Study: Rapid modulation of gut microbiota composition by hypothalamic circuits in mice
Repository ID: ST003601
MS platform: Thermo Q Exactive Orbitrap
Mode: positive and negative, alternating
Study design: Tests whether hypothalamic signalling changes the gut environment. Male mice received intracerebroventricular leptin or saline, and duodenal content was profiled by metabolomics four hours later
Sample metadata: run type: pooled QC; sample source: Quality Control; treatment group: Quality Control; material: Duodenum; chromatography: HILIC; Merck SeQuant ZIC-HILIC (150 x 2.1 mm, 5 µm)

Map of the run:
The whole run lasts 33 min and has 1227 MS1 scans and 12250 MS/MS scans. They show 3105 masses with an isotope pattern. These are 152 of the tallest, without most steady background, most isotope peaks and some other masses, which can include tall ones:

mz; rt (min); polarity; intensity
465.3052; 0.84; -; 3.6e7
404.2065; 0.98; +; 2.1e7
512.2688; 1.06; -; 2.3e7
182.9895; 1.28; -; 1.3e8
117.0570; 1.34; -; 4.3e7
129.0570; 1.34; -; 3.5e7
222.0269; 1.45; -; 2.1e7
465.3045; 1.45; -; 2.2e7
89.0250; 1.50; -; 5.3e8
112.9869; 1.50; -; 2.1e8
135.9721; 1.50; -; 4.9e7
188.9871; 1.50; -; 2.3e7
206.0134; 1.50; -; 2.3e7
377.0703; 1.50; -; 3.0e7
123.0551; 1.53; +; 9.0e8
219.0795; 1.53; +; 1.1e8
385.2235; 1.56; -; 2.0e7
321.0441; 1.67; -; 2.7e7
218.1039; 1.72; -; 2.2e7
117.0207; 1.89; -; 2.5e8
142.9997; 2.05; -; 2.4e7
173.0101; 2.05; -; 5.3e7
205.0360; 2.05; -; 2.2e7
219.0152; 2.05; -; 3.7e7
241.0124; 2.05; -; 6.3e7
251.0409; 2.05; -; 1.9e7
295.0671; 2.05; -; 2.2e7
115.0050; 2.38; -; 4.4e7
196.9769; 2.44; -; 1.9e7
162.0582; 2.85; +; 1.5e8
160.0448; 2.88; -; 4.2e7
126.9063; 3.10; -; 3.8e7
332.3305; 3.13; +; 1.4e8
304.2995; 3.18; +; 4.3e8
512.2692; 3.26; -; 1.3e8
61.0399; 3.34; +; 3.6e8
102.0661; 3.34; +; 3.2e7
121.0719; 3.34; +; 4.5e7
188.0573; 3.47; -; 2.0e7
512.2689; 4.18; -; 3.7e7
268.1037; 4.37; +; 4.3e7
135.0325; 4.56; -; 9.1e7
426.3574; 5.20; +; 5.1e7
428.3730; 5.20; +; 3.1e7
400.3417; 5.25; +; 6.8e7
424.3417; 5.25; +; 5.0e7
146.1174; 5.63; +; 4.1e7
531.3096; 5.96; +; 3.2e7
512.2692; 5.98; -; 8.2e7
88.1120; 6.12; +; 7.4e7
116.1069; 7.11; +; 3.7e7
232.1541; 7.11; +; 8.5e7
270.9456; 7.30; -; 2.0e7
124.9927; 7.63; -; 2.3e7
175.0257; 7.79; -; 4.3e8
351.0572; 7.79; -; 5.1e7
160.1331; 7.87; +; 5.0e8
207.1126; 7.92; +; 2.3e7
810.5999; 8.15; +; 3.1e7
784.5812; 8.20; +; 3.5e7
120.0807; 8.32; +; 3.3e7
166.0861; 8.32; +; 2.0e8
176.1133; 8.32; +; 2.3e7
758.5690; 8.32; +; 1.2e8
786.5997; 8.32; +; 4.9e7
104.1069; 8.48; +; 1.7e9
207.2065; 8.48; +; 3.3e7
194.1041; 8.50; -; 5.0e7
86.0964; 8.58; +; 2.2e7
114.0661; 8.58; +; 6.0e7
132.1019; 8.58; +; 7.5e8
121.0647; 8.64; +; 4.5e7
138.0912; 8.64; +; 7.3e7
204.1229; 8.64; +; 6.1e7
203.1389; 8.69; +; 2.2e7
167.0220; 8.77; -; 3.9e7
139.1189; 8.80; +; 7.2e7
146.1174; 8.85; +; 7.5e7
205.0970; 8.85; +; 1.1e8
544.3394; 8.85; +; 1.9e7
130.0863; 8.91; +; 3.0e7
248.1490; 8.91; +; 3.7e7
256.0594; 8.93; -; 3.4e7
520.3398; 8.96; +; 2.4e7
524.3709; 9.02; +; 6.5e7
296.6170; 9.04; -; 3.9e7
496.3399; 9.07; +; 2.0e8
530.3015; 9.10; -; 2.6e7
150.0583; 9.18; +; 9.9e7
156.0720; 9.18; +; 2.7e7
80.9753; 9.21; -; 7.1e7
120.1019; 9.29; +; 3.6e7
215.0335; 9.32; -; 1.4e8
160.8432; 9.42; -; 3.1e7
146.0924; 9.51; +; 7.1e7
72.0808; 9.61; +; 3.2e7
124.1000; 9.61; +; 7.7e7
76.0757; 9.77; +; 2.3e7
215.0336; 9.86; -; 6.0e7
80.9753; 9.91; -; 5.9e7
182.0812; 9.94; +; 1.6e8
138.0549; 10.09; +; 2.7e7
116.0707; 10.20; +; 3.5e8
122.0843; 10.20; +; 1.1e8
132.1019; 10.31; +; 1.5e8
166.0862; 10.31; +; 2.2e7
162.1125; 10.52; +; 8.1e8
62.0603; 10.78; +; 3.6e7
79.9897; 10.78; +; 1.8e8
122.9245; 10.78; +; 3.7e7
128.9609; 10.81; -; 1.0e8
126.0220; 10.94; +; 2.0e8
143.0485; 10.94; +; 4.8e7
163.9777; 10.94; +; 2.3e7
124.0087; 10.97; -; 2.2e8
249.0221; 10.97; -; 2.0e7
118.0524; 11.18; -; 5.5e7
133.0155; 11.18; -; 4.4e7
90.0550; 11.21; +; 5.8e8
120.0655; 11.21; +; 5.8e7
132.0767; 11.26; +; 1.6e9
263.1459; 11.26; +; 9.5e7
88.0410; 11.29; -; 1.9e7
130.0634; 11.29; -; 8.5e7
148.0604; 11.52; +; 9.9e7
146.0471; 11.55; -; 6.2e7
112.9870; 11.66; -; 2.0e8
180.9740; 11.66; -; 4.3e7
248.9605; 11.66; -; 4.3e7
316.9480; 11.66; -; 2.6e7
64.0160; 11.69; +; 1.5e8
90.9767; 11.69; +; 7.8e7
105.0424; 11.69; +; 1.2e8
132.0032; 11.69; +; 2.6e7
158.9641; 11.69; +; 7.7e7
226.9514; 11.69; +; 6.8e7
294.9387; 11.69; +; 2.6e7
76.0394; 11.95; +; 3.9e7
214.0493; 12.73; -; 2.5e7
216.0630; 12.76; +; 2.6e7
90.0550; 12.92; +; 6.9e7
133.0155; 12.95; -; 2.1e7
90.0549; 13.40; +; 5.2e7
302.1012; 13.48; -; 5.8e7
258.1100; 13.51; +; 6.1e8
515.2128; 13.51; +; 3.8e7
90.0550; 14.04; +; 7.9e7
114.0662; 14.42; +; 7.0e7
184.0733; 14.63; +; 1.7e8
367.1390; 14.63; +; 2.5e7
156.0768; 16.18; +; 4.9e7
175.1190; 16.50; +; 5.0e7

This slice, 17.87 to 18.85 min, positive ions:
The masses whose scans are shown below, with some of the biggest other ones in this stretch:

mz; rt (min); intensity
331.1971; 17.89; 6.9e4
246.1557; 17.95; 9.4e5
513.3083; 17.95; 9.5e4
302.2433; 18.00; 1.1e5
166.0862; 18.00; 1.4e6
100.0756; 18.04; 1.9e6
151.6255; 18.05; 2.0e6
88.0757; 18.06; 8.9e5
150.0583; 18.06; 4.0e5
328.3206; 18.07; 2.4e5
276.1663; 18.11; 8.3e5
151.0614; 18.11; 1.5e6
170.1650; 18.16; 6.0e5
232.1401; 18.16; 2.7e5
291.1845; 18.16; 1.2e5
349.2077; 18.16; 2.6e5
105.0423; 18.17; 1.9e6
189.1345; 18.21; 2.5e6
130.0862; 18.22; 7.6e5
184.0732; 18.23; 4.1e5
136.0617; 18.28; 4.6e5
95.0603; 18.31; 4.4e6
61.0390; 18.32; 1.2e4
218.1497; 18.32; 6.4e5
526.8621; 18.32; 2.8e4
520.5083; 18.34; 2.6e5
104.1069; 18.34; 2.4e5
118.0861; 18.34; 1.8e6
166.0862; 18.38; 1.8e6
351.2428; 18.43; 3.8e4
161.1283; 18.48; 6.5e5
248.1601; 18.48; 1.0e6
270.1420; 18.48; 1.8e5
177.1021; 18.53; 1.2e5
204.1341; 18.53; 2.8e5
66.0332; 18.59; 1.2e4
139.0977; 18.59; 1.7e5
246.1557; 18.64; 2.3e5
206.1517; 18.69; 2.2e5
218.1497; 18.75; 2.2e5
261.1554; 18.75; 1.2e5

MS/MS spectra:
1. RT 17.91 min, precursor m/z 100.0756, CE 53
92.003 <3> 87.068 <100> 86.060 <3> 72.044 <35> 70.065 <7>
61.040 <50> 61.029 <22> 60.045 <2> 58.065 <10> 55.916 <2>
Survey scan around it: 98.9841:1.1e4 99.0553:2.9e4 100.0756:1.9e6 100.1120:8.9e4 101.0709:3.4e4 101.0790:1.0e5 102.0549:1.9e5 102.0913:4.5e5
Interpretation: The ion is C5H10NO+. Estimated probability 0.90.
Peak formulas, by exact mass: 72.044 = C3H6NO+ | 70.065 = C4H8N+ | 58.065 = C3H8N+

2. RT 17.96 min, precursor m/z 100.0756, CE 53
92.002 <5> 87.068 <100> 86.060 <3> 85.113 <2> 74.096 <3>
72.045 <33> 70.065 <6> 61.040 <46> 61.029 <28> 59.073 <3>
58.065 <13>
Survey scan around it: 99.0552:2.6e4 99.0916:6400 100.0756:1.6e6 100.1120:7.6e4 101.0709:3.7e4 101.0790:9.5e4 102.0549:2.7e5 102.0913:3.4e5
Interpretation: The ion is C5H10NO+. Estimated probability 0.90.
Peak formulas, by exact mass: 72.045 = C3H6NO+ | 70.065 = C4H8N+ | 58.065 = C3H8N+

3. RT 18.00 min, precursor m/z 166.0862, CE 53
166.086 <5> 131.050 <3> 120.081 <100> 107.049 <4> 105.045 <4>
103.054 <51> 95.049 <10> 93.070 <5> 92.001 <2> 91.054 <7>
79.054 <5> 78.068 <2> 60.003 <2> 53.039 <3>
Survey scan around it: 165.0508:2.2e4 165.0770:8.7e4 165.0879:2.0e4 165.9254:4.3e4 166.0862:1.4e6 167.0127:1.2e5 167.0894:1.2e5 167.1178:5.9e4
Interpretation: [M+H]+ of Phenylalanine (C9H11NO2); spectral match. NC(Cc1ccccc1)C(=O)O.
Peak formulas, by exact mass: 166.086 = precursor | 120.081 = C8H10N+ phenylalanine immonium | 107.049 = C7H7O+ | 103.054 = C8H7+ | 95.049 = C6H7O+ | 93.070 = C7H9+ from *Cc1ccccc1 | 91.054 = C7H7+ benzyl/tropylium | 79.054 = C6H7+ from *c1ccccc1 | 53.039 = C4H5+

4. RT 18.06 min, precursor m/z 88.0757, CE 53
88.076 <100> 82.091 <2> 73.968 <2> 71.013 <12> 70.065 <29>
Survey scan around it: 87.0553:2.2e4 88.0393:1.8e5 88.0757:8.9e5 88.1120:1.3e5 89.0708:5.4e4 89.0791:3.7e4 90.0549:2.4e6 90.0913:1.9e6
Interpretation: C4H10NO+; most likely C4H9NO as [M+H]+. No structure assigned. Estimated probability 0.92.
Ranked candidates for C4H9NO [M+H]+: 2-(1-Aziridinyl)ethanol, OCCN1CC1 (0.15) | pyrrolidin-3-ol, OC1CCNC1 (0.06) | Morpholine, C1COCCN1 (0.06) | 3-aminobutan-2-one, CC(=O)C(C)N (0.04) | something else (0.69)
Peak formulas, by exact mass: 88.076 = precursor | 70.065 = C4H8N+

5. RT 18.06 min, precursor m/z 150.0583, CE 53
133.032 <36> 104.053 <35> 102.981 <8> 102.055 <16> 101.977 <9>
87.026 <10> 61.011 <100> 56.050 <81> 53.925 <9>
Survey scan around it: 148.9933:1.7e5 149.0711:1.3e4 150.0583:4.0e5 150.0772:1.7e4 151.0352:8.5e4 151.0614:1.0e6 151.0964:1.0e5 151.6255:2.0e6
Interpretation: [M+H]+, C5H11NO2S, C(CC(N)C(=O)O)SC, Methionine [level 2].
Peak formulas, by exact mass: 133.032 = C5H9O2S+ | 104.053 = C4H10NS+ | 102.055 = C4H8NO2+ | 61.011 = C2H5S+ | 56.050 = C3H6N+

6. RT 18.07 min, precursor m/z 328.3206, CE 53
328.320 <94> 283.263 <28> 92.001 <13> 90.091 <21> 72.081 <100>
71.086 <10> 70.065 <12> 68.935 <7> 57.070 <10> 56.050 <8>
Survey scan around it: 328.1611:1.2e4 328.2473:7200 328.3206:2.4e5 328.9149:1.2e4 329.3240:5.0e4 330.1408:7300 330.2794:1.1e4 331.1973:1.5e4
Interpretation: C20H42NO2+; most likely C20H41NO2 as [M+H]+. No structure assigned. Estimated probability 0.97.
Ranked candidates for C20H41NO2 [M+H]+: 2-(dimethylamino)ethyl hexadecanoate, CCCCCCCCCCCCCCCC(=O)OCCN(C)C (0.16) | 1-(dimethylamino)ethyl hexadecanoate, CCCCCCCCCCCCCCCC(=O)OC(C)N(C)C (0.09) | something else (0.75)
Peak formulas, by exact mass: 328.320 = precursor | 283.263 = C18H35O2+ | 90.091 = C4H12NO+ | 72.081 = C4H10N+ | 71.086 = C5H11+ | 70.065 = C4H8N+ | 57.070 = C4H9+ | 56.050 = C3H6N+

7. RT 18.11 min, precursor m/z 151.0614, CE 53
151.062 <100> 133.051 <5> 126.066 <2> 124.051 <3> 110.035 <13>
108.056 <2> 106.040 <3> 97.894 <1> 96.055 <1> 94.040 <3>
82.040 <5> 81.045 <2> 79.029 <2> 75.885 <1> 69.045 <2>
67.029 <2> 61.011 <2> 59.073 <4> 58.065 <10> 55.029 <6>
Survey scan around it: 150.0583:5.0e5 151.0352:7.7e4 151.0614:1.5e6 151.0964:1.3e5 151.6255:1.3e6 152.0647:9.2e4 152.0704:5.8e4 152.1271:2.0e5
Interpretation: The ion is C6H7N4O+. Estimated probability 1.00. Likely class: Imidazopyrimidines.
Peak formulas, by exact mass: 151.062 = precursor | 133.051 = C6H5N4+ | 124.051 = C5H6N3O+ | 110.035 = C4H4N3O+ | 108.056 = C5H6N3+ | 106.040 = C5H4N3+ | 96.055 = C4H6N3+ | 94.040 = C4H4N3+ | 82.040 = C3H4N3+ | 81.045 = C4H5N2+ | 79.029 = C4H3N2+ | 69.045 = C3H5N2+ | 67.029 = C3H3N2+ | 55.029 = C2H3N2+

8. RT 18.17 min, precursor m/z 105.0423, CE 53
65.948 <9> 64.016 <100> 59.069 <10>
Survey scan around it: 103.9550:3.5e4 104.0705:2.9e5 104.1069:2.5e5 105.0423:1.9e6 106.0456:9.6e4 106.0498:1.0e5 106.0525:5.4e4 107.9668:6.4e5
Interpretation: The ion is C4H6N2Na+. This ion alone may not settle the call. Estimated probability 0.98.
Peak formulas, by exact mass: 64.016 = C2H3NNa+

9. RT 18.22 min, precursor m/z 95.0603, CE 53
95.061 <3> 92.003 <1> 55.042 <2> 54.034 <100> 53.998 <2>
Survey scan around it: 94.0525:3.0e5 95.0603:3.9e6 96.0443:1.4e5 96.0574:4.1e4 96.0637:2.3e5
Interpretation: The ion is C5H7N2+. Estimated probability 1.00.
Peak formulas, by exact mass: 95.061 = precursor | 54.034 = C3H4N+

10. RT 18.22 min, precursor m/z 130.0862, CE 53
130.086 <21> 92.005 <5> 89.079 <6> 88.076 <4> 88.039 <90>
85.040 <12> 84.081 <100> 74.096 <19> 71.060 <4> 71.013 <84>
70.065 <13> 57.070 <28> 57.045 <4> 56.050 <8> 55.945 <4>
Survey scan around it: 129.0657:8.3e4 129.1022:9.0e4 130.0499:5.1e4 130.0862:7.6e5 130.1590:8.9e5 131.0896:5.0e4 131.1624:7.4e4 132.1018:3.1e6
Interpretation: C6H12NO2+; most likely C6H11NO2 as [M+H]+. No structure assigned. Estimated probability 0.98.
Ranked candidates for C6H11NO2 [M+H]+: Pipecolic acid, O=C(O)C1CCCCN1 (0.33) | 2-iminohexanoic acid, CCCCC(=N)C(=O)O (0.04) | something else (0.63)
Peak formulas, by exact mass: 130.086 = precursor | 88.076 = C4H10NO+ | 88.039 = C3H6NO2+ | 84.081 = C5H10N+ | 74.096 = C4H12N+ | 71.013 = C3H3O2+ | 70.065 = C4H8N+ | 57.070 = C4H9+ | 56.050 = C3H6N+

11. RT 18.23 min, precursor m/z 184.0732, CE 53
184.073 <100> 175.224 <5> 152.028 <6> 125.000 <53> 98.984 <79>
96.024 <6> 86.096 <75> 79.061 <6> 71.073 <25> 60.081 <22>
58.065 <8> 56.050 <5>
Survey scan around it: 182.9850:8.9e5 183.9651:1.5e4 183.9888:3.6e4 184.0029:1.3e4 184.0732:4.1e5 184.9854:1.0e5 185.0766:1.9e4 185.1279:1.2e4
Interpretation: The ion is C5H15NO4P+. Estimated probability 1.00.
Peak formulas, by exact mass: 184.073 = precursor | 125.000 = C2H6O4P+ | 98.984 = H4O4P+ | 86.096 = C5H12N+ | 60.081 = C3H10N+ | 58.065 = C3H8N+ | 56.050 = C3H6N+

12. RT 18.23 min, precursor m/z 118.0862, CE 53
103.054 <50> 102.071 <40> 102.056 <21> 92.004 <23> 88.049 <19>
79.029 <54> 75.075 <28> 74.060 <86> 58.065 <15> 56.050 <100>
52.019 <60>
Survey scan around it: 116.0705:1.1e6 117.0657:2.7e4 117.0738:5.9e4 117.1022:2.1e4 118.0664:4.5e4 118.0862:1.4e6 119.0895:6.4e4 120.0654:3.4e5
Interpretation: The ion is C5H12NO2+. Estimated probability 0.99.
Peak formulas, by exact mass: 102.056 = C4H8NO2+ | 74.060 = C3H8NO+ | 58.065 = C3H8N+ | 56.050 = C3H6N+ | 52.019 = C3H2N+

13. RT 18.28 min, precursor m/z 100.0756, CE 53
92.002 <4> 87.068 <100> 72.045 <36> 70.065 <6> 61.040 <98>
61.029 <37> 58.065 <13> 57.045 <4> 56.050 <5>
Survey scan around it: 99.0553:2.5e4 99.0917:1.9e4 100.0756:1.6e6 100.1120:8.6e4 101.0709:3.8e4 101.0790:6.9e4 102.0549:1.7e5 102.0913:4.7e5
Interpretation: The ion is C5H10NO+. Estimated probability 0.90.
Peak formulas, by exact mass: 72.045 = C3H6NO+ | 70.065 = C4H8N+ | 58.065 = C3H8N+ | 56.050 = C3H6N+

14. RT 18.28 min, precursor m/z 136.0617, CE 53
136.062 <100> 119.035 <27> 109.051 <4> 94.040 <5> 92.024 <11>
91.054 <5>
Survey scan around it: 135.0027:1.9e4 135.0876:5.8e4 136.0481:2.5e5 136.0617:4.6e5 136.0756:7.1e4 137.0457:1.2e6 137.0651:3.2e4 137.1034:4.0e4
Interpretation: The ion is C5H6N5+. Estimated probability 1.00.
Peak formulas, by exact mass: 136.062 = precursor | 119.035 = C5H3N4+ | 109.051 = C4H5N4+ | 94.040 = C4H4N3+ | 92.024 = C4H2N3+

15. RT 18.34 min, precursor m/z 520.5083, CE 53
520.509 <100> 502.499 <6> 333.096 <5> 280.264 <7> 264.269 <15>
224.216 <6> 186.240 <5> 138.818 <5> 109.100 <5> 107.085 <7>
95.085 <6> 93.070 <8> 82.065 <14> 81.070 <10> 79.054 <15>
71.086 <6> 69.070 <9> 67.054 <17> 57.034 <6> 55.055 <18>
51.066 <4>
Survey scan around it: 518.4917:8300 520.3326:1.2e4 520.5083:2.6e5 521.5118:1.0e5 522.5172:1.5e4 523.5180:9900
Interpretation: Fragments are those of a ceramide. Mass fits Cer 18:1;O2/16:0, C34H67NO3, as [M+H-H2O]+.
Peak formulas, by exact mass: 520.509 = precursor | 502.499 = C34H64NO+ | 280.264 = C18H34NO+ | 264.269 = C18H34N+ | 109.100 = C8H13+ | 107.085 = C8H11+ | 95.085 = C7H11+ | 93.070 = C7H9+ | 82.065 = C5H8N+ | 81.070 = C6H9+ | 79.054 = C6H7+ | 71.086 = C5H11+ | 69.070 = C5H9+ | 67.054 = C5H7+ | 57.034 = C3H5O+ | 55.055 = C4H7+

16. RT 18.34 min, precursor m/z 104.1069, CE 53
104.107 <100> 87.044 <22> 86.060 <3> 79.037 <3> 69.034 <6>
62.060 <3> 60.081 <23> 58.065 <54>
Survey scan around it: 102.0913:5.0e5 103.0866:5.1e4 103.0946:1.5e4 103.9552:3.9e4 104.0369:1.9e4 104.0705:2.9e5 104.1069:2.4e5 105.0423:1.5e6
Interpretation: Best structure, with high confidence: Choline, C[N+](C)(C)CCO (C5H14NO, [M]+). Estimated probability 0.95.
Ranked candidates for C5H14NO [M]+: Choline, C[N+](C)(C)CCO (0.95) | something else (0.05)
Peak formulas, by exact mass: 104.107 = precursor | 62.060 = C2H8NO+ | 60.081 = C3H10N+ protonated trimethylamine | 58.065 = C3H8N+ dimethyliminium

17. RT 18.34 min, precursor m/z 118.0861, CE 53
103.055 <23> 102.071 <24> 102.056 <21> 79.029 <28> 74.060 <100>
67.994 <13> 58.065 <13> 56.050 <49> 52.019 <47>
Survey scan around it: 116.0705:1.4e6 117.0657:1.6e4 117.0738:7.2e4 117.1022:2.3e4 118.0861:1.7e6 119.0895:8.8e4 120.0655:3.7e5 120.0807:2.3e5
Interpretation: The ion is C5H12NO2+. Estimated probability 0.99.
Peak formulas, by exact mass: 102.056 = C4H8NO2+ | 74.060 = C3H8NO+ | 58.065 = C3H8N+ | 56.050 = C3H6N+ | 52.019 = C3H2N+

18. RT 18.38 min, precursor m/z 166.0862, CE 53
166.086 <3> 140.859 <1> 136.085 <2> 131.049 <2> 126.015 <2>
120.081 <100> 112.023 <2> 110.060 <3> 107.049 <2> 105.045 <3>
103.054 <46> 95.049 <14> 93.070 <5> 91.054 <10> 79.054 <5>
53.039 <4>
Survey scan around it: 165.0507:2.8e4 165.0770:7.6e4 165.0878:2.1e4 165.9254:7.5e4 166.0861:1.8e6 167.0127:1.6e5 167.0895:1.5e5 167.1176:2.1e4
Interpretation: Level 2: Phenylalanine | C9H11NO2 | [M+H]+ | C(c1ccccc1)C(N)C(=O)O.
Peak formulas, by exact mass: 166.086 = precursor | 120.081 = C8H10N+ phenylalanine immonium | 107.049 = C7H7O+ | 103.054 = C8H7+ | 95.049 = C6H7O+ | 93.070 = C7H9+ from *Cc1ccccc1 | 91.054 = C7H7+ benzyl/tropylium | 79.054 = C6H7+ from *c1ccccc1 | 53.039 = C4H5+

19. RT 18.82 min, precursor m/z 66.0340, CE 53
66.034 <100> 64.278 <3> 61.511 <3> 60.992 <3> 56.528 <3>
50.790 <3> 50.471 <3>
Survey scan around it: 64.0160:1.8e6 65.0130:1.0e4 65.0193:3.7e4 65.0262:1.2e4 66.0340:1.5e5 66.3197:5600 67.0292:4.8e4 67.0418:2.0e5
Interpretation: Best ion formula, uncertain: C4H4N+. This ion alone may not settle the call.

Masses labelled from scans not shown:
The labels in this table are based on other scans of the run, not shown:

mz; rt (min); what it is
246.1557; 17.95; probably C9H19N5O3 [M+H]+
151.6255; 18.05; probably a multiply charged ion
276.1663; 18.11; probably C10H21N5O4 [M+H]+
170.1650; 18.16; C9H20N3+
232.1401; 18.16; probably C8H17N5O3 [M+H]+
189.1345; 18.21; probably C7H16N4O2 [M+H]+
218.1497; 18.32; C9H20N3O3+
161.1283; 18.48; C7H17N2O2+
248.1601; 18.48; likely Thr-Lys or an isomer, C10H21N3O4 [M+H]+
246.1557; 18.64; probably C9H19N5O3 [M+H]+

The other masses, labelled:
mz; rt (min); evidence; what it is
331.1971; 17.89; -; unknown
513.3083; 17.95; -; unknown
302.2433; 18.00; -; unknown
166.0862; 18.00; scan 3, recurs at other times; putatively Phenylalanine, C9H11NO2 [M+H]+ (perhaps background, or a peak's tail)
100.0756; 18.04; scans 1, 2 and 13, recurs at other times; C5H10NO+ (perhaps background, or a peak's tail)
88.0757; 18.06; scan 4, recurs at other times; probably C4H9NO [M+H]+ (perhaps background, or a peak's tail)
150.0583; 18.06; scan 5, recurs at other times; putatively Methionine, C5H11NO2S [M+H]+ (perhaps background, or a peak's tail)
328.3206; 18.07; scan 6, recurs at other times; probably C20H41NO2 [M+H]+ (perhaps background, or a peak's tail)
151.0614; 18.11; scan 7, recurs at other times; C6H7N4O+ (perhaps background, or a peak's tail)
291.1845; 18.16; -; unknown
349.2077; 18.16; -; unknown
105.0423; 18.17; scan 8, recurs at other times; probably C4H6N2Na+ (perhaps background, or a peak's tail)
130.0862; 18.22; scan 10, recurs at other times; probably C6H11NO2 [M+H]+ (perhaps background, or a peak's tail)
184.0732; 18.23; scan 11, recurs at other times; C5H15NO4P+ (perhaps background, or a peak's tail)
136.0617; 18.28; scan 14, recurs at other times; C5H6N5+ (perhaps background, or a peak's tail)
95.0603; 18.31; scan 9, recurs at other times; C5H7N2+ (perhaps background, or a peak's tail)
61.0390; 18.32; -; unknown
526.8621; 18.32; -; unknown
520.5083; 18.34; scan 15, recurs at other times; Cer 18:1;O2/16:0, C34H67NO3 [M+H-H2O]+ (perhaps background, or a peak's tail)
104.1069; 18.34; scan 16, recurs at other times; Choline, C5H14NO [M]+ (perhaps background, or a peak's tail)
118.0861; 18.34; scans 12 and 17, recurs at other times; C5H12NO2+ (perhaps background, or a peak's tail)
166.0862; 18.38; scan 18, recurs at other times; putatively Phenylalanine, C9H11NO2 [M+H]+ (perhaps background, or a peak's tail)
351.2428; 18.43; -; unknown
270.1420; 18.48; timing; probably [M+Na]+ of the molecule that gives 248.1601 (likely Thr-Lys or an isomer)
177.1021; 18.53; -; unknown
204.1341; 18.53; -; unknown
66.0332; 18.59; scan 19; tentatively C4H4N+
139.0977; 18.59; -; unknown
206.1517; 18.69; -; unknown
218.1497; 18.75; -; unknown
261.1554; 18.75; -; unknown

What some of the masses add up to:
- At 18.48 min, 2 masses probably come from one molecule, likely Thr-Lys or an isomer (C10H21N3O4): 248.1601 [M+H]+ and 270.1420 [M+Na]+.